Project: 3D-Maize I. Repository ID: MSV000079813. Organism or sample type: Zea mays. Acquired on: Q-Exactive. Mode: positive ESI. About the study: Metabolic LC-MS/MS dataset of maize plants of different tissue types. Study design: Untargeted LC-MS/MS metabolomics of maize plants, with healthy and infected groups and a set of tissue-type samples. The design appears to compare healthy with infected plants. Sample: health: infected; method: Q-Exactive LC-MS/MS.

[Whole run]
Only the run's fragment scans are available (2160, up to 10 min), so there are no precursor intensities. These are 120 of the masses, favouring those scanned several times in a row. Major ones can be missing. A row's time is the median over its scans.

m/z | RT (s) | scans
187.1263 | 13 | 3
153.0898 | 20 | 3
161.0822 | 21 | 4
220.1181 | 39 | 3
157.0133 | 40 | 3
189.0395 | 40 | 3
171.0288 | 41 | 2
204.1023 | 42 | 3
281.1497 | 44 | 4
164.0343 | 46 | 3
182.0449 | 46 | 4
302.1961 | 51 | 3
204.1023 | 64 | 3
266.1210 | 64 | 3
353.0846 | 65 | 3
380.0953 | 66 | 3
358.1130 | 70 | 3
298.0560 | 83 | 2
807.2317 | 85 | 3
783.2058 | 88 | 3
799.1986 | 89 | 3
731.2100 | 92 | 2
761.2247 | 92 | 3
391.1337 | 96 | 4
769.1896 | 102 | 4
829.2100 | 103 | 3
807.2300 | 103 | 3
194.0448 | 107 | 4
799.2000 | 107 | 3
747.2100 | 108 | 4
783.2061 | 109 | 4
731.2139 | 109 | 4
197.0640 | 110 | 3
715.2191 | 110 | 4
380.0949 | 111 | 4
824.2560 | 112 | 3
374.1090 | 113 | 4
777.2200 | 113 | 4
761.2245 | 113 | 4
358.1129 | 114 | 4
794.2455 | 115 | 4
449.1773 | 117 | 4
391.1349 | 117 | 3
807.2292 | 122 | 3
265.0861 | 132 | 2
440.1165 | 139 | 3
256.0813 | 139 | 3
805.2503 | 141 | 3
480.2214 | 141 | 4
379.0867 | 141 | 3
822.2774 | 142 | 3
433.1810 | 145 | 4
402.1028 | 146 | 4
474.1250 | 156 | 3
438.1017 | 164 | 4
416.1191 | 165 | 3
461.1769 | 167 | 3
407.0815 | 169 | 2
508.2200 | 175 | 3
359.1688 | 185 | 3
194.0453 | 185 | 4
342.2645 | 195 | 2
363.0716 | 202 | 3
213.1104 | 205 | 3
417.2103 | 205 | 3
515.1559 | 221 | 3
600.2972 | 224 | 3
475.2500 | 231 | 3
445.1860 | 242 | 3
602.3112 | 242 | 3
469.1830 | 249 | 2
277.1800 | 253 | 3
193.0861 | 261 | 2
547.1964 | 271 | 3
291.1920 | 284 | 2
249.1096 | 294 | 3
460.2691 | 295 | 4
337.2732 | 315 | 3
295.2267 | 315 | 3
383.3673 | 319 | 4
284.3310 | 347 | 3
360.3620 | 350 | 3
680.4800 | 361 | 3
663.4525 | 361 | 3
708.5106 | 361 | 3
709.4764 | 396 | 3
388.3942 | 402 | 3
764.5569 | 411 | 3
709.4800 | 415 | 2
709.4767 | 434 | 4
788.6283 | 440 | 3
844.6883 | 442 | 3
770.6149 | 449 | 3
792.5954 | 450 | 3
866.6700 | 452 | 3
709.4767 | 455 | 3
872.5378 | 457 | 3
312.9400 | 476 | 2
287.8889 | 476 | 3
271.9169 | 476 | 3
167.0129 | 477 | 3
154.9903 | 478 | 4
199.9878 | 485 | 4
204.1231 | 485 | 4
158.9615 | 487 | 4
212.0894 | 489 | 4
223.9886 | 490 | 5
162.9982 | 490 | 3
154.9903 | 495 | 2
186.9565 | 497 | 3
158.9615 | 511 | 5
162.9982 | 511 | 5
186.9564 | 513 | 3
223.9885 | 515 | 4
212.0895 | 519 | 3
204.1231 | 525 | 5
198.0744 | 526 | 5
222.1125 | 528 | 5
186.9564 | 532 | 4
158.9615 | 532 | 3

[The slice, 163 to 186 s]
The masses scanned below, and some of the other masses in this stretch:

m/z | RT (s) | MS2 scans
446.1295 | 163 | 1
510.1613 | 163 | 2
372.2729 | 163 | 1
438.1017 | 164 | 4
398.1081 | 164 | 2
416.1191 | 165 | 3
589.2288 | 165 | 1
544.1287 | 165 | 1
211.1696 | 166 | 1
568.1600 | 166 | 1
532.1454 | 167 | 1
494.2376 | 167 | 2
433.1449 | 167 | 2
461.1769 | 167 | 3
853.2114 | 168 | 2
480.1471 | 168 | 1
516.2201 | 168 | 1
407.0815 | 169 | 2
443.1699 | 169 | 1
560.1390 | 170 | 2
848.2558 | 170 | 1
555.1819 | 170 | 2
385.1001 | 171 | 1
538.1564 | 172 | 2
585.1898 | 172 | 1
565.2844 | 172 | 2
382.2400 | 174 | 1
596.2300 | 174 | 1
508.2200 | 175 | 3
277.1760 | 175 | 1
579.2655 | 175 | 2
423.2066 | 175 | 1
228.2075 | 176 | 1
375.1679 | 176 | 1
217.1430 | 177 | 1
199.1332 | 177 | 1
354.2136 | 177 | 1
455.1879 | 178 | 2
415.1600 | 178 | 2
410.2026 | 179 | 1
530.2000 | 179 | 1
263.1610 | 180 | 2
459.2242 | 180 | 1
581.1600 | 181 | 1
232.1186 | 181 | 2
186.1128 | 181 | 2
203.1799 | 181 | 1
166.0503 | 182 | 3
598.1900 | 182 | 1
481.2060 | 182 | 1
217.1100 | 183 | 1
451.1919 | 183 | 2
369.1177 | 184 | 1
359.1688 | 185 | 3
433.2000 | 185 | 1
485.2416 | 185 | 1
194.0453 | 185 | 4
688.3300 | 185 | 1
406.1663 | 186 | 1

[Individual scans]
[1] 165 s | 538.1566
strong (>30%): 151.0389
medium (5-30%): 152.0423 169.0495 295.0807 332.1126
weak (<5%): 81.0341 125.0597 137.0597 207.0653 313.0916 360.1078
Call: Ion formula C24H28NO13+; adduct and structure open. Estimated probability 0.97.
Assigned peaks:
- 332.1126 C17H18NO6+
- 295.0807 C14H15O7+
- 207.0653 C11H11O4+
- 169.0495 C8H9O4+
- 151.0389 C8H7O3+
- 125.0597 C7H9O2+

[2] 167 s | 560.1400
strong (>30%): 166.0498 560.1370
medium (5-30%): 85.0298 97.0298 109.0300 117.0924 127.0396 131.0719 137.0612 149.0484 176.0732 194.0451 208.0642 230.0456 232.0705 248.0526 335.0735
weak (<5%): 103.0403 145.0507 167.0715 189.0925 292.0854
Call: Ion formula probably C24H27NNaO13+. This scan alone may not settle the call. Estimated probability 0.59.
Assigned peaks:
- 560.1370 C24H27NNaO13+ precursor
- 335.0735 C14H16NaO8+
- 248.0526 C10H11NNaO5+
- 232.0705 C11H13NaO4+•
- 230.0456 C12H8NO4+
- 194.0451 C9H8NO4+
- 189.0925 C12H13O2+
- 167.0715 C9H11O3+
- 166.0498 C8H8NO3+
- 145.0507 C6H9O4+
- 137.0612 C8H9O2+
- 127.0396 C6H7O3+
- 117.0924 C6H13O2+
- 103.0403 C4H7O3+
- 97.0298 C5H5O2+
- 85.0298 C4H5O2+

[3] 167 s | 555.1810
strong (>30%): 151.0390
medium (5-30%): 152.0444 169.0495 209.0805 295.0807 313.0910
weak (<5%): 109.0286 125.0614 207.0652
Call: Ion C24H31N2O13+, likely [M+NH4]+ of C24H27NO13; structure open. Estimated probability 0.98.
Assigned peaks:
- 313.0910 C14H17O8+
- 295.0807 C14H15O7+
- 209.0805 C11H13O4+
- 169.0495 C8H9O4+
- 151.0390 C8H7O3+
Chance of each structure for C24H27NO13 [M+NH4]+:
- COc1cc(C(=O)OCC2OC(Oc3ccc(C(=O)NCC(=O)O)cc3OC)C(O)C(O)C2O)ccc1O (in silico): 0.12
- something else: 0.88

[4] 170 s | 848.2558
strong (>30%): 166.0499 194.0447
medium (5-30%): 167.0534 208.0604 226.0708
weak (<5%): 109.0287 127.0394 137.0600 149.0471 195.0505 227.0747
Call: Ion C34H46N3O22+, likely [2M+NH4]+ of C17H21NO11; structure open. This ion alone may not settle the call. Estimated probability 0.86.
Assigned peaks:
- 226.0708 C10H12NO5+
- 208.0604 C10H10NO4+
- 194.0447 C9H8NO4+
- 166.0499 C8H8NO3+
- 127.0394 C6H7O3+

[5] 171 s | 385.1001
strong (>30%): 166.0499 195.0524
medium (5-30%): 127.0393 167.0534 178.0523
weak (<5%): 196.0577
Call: Ranked ion formulas (unconfirmed): C15H21N4O4S2+ 0.09.

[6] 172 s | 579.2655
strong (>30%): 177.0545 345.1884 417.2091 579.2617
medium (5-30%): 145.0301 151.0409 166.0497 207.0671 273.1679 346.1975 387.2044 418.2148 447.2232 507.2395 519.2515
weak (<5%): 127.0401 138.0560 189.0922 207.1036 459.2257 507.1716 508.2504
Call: Low-mass fragments fit 138.0560 C7H8NO2+, 127.0401 C6H7O3+.

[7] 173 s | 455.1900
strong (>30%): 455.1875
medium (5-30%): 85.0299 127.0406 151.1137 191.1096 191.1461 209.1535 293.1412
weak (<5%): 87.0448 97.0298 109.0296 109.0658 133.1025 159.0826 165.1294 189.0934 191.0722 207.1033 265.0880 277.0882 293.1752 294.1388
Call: Ion formula probably C20H32NaO10+. This ion alone may not settle the call.

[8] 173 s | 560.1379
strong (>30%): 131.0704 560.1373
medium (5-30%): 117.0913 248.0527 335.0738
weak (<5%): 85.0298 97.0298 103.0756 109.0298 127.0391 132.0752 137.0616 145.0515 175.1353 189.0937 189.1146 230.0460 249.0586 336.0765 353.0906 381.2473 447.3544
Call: Appears at about the same time as scan 3, and together they fit one molecule, C24H27NO13, as [M+NH4]+ there and [M+Na]+ here. The ion is then C24H27NNaO13+.
Assigned peaks:
- 560.1373 C24H27NNaO13+ precursor
- 335.0738 C14H16NaO8+
- 248.0527 C10H11NNaO5+
- 230.0460 C12H8NO4+
- 131.0704 C6H11O3+
- 127.0391 C6H7O3+
- 117.0913 C6H13O2+
- 109.0298 C6H5O2+
- 103.0756 C5H11O2+
- 97.0298 C5H5O2+

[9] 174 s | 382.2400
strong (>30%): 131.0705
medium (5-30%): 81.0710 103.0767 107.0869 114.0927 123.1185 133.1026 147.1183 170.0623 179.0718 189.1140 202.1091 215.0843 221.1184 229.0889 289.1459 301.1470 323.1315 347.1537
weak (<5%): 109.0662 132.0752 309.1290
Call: Low-mass fragments fit 147.1183 C11H15+, 133.1026 C10H13+, 114.0927 C6H12NO+, 107.0869 C8H11+, 103.0767 C5H11O2+, 81.0710 C6H9+.

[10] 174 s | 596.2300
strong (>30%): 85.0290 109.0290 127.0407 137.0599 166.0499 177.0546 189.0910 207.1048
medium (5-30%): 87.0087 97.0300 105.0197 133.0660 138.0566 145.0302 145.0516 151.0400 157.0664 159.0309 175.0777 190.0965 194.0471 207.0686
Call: Ion formula probably C28H38NO13+. This scan alone may not settle the call. Estimated probability 0.66.
Assigned peaks:
- 207.1048 C15H13N+•
- 207.0686 C14H9NO+•
- 189.0910 C12H13O2+
- 177.0546 C10H9O3+
- 166.0499 C8H8NO3+
- 151.0400 C8H7O3+
- 137.0599 C8H9O2+
- 133.0660 C9H9O+
- 109.0290 C6H5O2+
- 87.0087 C3H3O3+
- 85.0290 C4H5O2+

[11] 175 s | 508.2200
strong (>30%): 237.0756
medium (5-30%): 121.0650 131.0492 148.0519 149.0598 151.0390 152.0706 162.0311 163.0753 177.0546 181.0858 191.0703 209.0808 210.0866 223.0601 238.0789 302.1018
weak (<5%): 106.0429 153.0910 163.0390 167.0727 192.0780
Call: Ion C25H34NO10+, likely [M+NH4]+ of C25H30O10; structure open. Estimated probability 0.80.
Assigned peaks:
- 302.1018 C16H16NO5+
- 237.0756 C12H13O5+
- 223.0601 C11H11O5+
- 209.0808 C11H13O4+
- 191.0703 C11H11O3+
- 181.0858 C10H13O3+
- 177.0546 C10H9O3+
- 163.0753 C10H11O2+
- 152.0706 C8H10NO2+
- 151.0390 C8H7O3+
- 149.0598 C9H9O2+
- 148.0519 C9H8O2+•
- 131.0492 C9H7O+
- 121.0650 C8H9O+

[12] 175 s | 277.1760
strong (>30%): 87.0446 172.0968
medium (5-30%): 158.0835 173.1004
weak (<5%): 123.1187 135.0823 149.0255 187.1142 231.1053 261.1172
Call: Ion formula probably C12H25N2O5+. This scan alone may not settle the call. Estimated probability 0.85.
Assigned peaks:
- 172.0968 C8H14NO3+
- 87.0446 C4H7O2+

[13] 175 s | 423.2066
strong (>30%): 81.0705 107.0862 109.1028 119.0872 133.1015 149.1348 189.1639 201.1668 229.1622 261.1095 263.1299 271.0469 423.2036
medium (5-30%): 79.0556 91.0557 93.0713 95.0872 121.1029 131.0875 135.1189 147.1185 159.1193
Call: Low-mass fragments fit 133.1015 C10H13+, 107.0862 C8H11+, 81.0705 C6H9+.

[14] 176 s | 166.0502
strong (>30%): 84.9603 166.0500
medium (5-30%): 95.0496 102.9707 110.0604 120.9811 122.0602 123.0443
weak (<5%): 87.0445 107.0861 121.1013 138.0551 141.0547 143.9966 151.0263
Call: Ion formula probably C8H8NO3+. May be an in-source fragment.

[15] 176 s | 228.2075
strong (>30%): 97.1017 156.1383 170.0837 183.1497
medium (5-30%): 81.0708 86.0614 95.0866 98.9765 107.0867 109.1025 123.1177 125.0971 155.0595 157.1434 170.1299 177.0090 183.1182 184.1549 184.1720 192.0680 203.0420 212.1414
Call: Ion formula probably C12H26N3O+. This scan alone may not settle the call. Estimated probability 0.83.
Assigned peaks:
- 183.1497 C10H19N2O+ (loss of C2H7N)
- 170.1299 C8H16N3O+ (loss of C4H10)
- 156.1383 C9H18NO+ (loss of C3H8N2)
- 125.0971 C8H13O+
- 123.1177 C9H15+
- 109.1025 C8H13+
- 107.0867 C8H11+
- 97.1017 C7H13+
- 95.0866 C7H11+
- 81.0708 C6H9+

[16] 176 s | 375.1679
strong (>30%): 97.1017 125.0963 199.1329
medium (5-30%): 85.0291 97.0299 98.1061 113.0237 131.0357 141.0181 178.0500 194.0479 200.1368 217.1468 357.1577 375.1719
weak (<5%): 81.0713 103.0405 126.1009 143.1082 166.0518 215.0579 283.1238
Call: Low-mass fragments fit 113.0237 C5H5O3+, 97.1017 C7H13+, 85.0291 C4H5O2+.

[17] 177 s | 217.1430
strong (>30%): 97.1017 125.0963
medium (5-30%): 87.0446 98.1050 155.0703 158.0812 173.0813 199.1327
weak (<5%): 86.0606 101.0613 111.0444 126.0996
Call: Ion formula C11H21O4+; adduct and structure open. Estimated probability 1.00.
Assigned peaks:
- 199.1327 C11H19O3+ (loss of H2O)
- 173.0813 C8H13O4+ (loss of C3H8)
- 155.0703 C8H11O3+
- 125.0963 C8H13O+ (loss of C3H8O3)
- 111.0444 C6H7O2+
- 97.1017 C7H13+
- 87.0446 C4H7O2+

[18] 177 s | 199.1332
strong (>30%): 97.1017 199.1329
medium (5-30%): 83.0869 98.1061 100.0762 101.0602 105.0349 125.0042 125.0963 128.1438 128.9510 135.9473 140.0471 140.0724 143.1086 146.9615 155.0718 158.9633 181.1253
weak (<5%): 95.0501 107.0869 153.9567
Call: Ion formula probably C11H19O3+. Estimated probability 0.73.
Assigned peaks:
- 199.1329 C11H19O3+ precursor
- 155.0718 C8H11O3+ (loss of C3H8)
- 125.0963 C8H13O+ (loss of C3H6O2)
- 105.0349 C7H5O+
- 101.0602 C5H9O2+ (loss of C6H10O)
- 97.1017 C7H13+
- 95.0501 C6H7O+

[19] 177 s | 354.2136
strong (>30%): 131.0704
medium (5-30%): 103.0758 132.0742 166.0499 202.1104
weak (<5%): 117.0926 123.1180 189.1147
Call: Ion C15H32NO8+, likely [M+NH4]+ of C15H28O8; structure open. Estimated probability 0.91.
Assigned peaks:
- 166.0499 C8H8NO3+
- 131.0704 C6H11O3+
- 103.0758 C5H11O2+

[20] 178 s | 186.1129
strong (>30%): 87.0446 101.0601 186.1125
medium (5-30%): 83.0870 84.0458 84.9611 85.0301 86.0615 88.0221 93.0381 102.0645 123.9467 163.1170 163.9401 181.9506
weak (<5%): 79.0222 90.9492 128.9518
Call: Ion formula probably C9H16NO3+. Estimated probability 0.78.
Assigned peaks:
- 186.1125 C9H16NO3+ precursor
- 101.0601 C5H9O2+ (loss of C4H7NO)
- 87.0446 C4H7O2+ (loss of C5H9NO)

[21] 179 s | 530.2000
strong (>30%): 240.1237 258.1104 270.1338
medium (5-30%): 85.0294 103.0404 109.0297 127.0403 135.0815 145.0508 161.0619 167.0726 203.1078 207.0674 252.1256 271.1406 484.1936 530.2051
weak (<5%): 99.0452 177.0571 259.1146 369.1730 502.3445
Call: Ion formula probably C25H33NNaO10+. This ion alone may not settle the call. Estimated probability 0.74.
Assigned peaks:
- 530.2051 C25H33NNaO10+ precursor
- 484.1936 C24H31NNaO8+ (loss of CH2O2)
- 369.1730 C22H25O5+
- 271.1406 C10H23O8+
- 258.1104 C13H17NNaO3+
- 252.1256 C13H18NO4+
- 240.1237 C12H18NO4+
- 203.1078 C13H15O2+
- 167.0726 C12H9N+•
- 145.0508 C6H9O4+
- 135.0815 C9H11O+
- 127.0403 C6H7O3+
- 109.0297 C6H5O2+
- 99.0452 C5H7O2+
- 85.0294 C4H5O2+

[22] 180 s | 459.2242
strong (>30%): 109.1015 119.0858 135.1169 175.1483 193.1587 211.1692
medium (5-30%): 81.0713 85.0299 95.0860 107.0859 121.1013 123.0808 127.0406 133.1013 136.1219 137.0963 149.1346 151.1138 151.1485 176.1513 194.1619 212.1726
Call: Tentatively CC1=CC(=O)CC(C)(C)C1CCC(C)OC1OC(COC(=O)CC(=O)O)C(O)C(O)C1O or a related isomer (C22H34O10, [M+H]+). Estimated probability 0.69. Likely class: Fatty Acyls.
Assigned peaks:
- 211.1692 C13H23O2+
- 193.1587 C13H21O+
- 175.1483 C13H19+
- 151.1485 C11H19+
- 137.0963 C9H13O+
- 135.1169 C10H15+
- 133.1013 C10H13+
- 123.0808 C8H11O+
- 121.1013 C9H13+
- 119.0858 C9H11+
- 109.1015 C8H13+
- 107.0859 C8H11+
- 95.0860 C7H11+

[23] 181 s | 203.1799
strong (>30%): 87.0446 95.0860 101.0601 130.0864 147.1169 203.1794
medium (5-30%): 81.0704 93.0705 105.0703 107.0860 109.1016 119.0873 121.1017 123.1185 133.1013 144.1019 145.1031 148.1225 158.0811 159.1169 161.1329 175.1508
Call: Ion formula C15H23+; adduct and structure open. Estimated probability 0.99.
Assigned peaks:
- 203.1794 C15H23+ precursor
- 161.1329 C12H17+ (loss of C3H6)
- 159.1169 C12H15+ (loss of C3H8)
- 147.1169 C11H15+ (loss of C4H8)
- 133.1013 C10H13+ (loss of C5H10)
- 121.1017 C9H13+ (loss of C6H10)
- 109.1016 C8H13+ (loss of C7H10)
- 107.0860 C8H11+ (loss of C7H12)
- 105.0703 C8H9+ (loss of C7H14)
- 95.0860 C7H11+
- 93.0705 C7H9+
- 81.0704 C6H9+

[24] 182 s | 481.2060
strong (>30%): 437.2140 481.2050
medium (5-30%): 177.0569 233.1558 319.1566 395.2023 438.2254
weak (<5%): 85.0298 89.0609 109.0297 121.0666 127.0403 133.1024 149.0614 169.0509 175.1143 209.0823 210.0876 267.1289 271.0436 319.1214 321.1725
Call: Comes out with scan 22, and together they fit one molecule, C22H34O10, as [M+H]+ there and [M+Na]+ here. So this ion is probably C22H34NaO10+.
Assigned peaks:
- 481.2050 C22H34NaO10+ precursor
- 437.2140 C21H34NaO8+ (loss of CO2)
- 321.1725 C18H25O5+
- 319.1566 C18H23O5+
- 271.0436 C9H12NaO8+
- 233.1558 C15H21O2+
- 209.0823 C11H13O4+
- 169.0509 C8H9O4+
- 133.1024 C10H13+
- 127.0403 C6H7O3+
- 109.0297 C6H5O2+
- 89.0609 C4H9O2+

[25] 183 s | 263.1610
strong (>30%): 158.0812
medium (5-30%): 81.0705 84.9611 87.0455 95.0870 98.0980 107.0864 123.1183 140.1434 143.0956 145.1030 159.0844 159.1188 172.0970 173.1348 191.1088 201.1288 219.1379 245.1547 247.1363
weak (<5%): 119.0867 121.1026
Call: Ion formula probably C11H23N2O5+. This scan alone may not settle the call. Estimated probability 0.75.
Assigned peaks:
- 172.0970 C8H14NO3+ (loss of C3H9NO2)
- 158.0812 C7H12NO3+
- 140.1434 C9H18N+
- 123.1183 C9H15+
- 121.1026 C9H13+
- 119.0867 C9H11+
- 107.0864 C8H11+
- 81.0705 C6H9+

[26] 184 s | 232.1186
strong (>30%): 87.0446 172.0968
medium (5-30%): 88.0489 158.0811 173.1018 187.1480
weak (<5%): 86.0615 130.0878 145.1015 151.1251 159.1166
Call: Ion C10H18NO5+, likely [M+H]+ of C10H17NO5; structure open. This scan alone may not settle the call. Estimated probability 0.74.
Assigned peaks:
- 172.0968 C8H14NO3+ (loss of C2H4O2)
- 158.0811 C7H12NO3+ (loss of C3H6O2)
- 87.0446 C4H7O2+
Chance of each structure for C10H17NO5 [M+H]+:
- 2-[acetyl(2-acetyloxyethyl)amino]ethyl acetate, CC(=O)OCCN(CCOC(C)=O)C(C)=O: 0.11
- something else: 0.89

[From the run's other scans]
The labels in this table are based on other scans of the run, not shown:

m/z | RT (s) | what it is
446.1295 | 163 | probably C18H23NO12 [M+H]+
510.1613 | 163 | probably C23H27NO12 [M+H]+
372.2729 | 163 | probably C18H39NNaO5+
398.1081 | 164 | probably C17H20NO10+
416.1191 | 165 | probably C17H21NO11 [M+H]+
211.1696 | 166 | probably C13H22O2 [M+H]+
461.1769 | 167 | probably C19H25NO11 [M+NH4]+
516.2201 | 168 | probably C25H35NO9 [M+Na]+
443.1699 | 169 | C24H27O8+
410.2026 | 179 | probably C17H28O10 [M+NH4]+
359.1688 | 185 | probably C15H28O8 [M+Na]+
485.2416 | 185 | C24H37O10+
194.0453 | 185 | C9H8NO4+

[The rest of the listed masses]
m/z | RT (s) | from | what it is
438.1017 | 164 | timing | probably [M+Na]+ of the molecule that gives 416.1191 (C17H21NO11)
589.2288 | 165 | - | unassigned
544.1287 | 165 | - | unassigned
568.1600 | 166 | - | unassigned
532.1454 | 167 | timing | probably [M+Na]+ of the molecule that gives 510.1613 (C23H27NO12)
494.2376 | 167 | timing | probably [M+H]+ of the molecule that gives 516.2201 (C25H35NO9)
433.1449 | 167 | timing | probably [M+NH4]+ of the molecule that gives 416.1191 (C17H21NO11)
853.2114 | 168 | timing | probably [2M+Na]+ of the molecule that gives 848.2558 (C17H21NO11)
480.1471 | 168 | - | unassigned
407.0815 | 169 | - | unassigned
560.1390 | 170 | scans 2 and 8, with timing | probably [M+Na]+ of the molecule that gives 555.1819 (C24H27NO13)
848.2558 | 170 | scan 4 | probably C17H21NO11 [2M+NH4]+
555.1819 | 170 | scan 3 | probably C24H27NO13 [M+NH4]+
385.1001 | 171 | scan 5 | unassigned
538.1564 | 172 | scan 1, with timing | probably [M+H]+ of the molecule that gives 555.1819 (C24H27NO13)
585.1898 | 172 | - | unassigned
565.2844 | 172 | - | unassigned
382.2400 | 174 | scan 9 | unassigned
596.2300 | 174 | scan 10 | tentatively C28H38NO13+
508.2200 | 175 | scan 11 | probably C25H30O10 [M+NH4]+
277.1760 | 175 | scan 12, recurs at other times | tentatively C12H25N2O5+ (perhaps background, or a peak's tail)
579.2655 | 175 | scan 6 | unassigned
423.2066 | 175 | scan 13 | unassigned
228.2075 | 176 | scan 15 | tentatively C12H26N3O+
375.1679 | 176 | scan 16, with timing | probably [M+H-H2O]+ of the molecule that gives 410.2026 (C17H28O10)
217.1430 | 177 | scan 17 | C11H21O4+
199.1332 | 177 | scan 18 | tentatively C11H19O3+
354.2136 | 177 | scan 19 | probably C15H28O8 [M+NH4]+
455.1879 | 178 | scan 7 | tentatively C20H32NaO10+
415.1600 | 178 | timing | probably [M+Na]+ of the molecule that gives 410.2026 (C17H28O10)
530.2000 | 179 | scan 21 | tentatively C25H33NNaO10+
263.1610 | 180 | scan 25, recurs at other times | tentatively C11H23N2O5+ (perhaps background, or a peak's tail)
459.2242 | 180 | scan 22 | tentatively CC1=CC(=O)CC(C)(C)C1CCC(C)OC1OC(COC(=O)CC(=O)O)C(O)C(O)C1O or an isomer, C22H34O10 [M+H]+
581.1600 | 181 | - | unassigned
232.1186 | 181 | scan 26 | probably C10H17NO5 [M+H]+
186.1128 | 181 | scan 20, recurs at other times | tentatively C9H16NO3+ (perhaps background, or a peak's tail)
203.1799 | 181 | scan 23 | C15H23+
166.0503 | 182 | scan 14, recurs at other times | tentatively C8H8NO3+ (perhaps background, or a peak's tail)
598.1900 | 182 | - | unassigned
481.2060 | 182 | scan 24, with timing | probably [M+Na]+ of the molecule that gives 459.2242 (C22H34O10)
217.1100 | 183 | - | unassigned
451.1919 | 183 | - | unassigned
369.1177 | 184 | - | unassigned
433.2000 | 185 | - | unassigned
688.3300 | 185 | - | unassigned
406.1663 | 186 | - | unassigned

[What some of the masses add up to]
- At 163 s, 2 masses probably come from one molecule, C23H27NO12: 510.1613 [M+H]+ and 532.1454 [M+Na]+.
- At 165 s, 3 masses probably come from one molecule, C17H21NO11: 416.1191 [M+H]+, 438.1017 [M+Na]+ and 433.1449 [M+NH4]+.
- At 168 s, 2 masses probably come from one molecule, C25H35NO9: 516.2201 [M+Na]+ and 494.2376 [M+H]+.
- At 170 s, 2 masses probably come from one molecule, C17H21NO11: 848.2558 [2M+NH4]+ and 853.2114 [2M+Na]+.
- At 170 s, 3 masses probably come from one molecule, C24H27NO13: 555.1819 [M+NH4]+, 538.1564 [M+H]+ and 560.1390 [M+Na]+.
- At 179 s, 3 masses probably come from one molecule, C17H28O10: 410.2026 [M+NH4]+, 415.1600 [M+Na]+ and 375.1679 [M+H-H2O]+.
- At 180 s, 2 masses probably come from one molecule, tentatively CC1=CC(=O)CC(C)(C)C1CCC(C)OC1OC(COC(=O)CC(=O)O)C(O)C(O)C1O or an isomer (C22H34O10): 459.2242 [M+H]+ and 481.2060 [M+Na]+.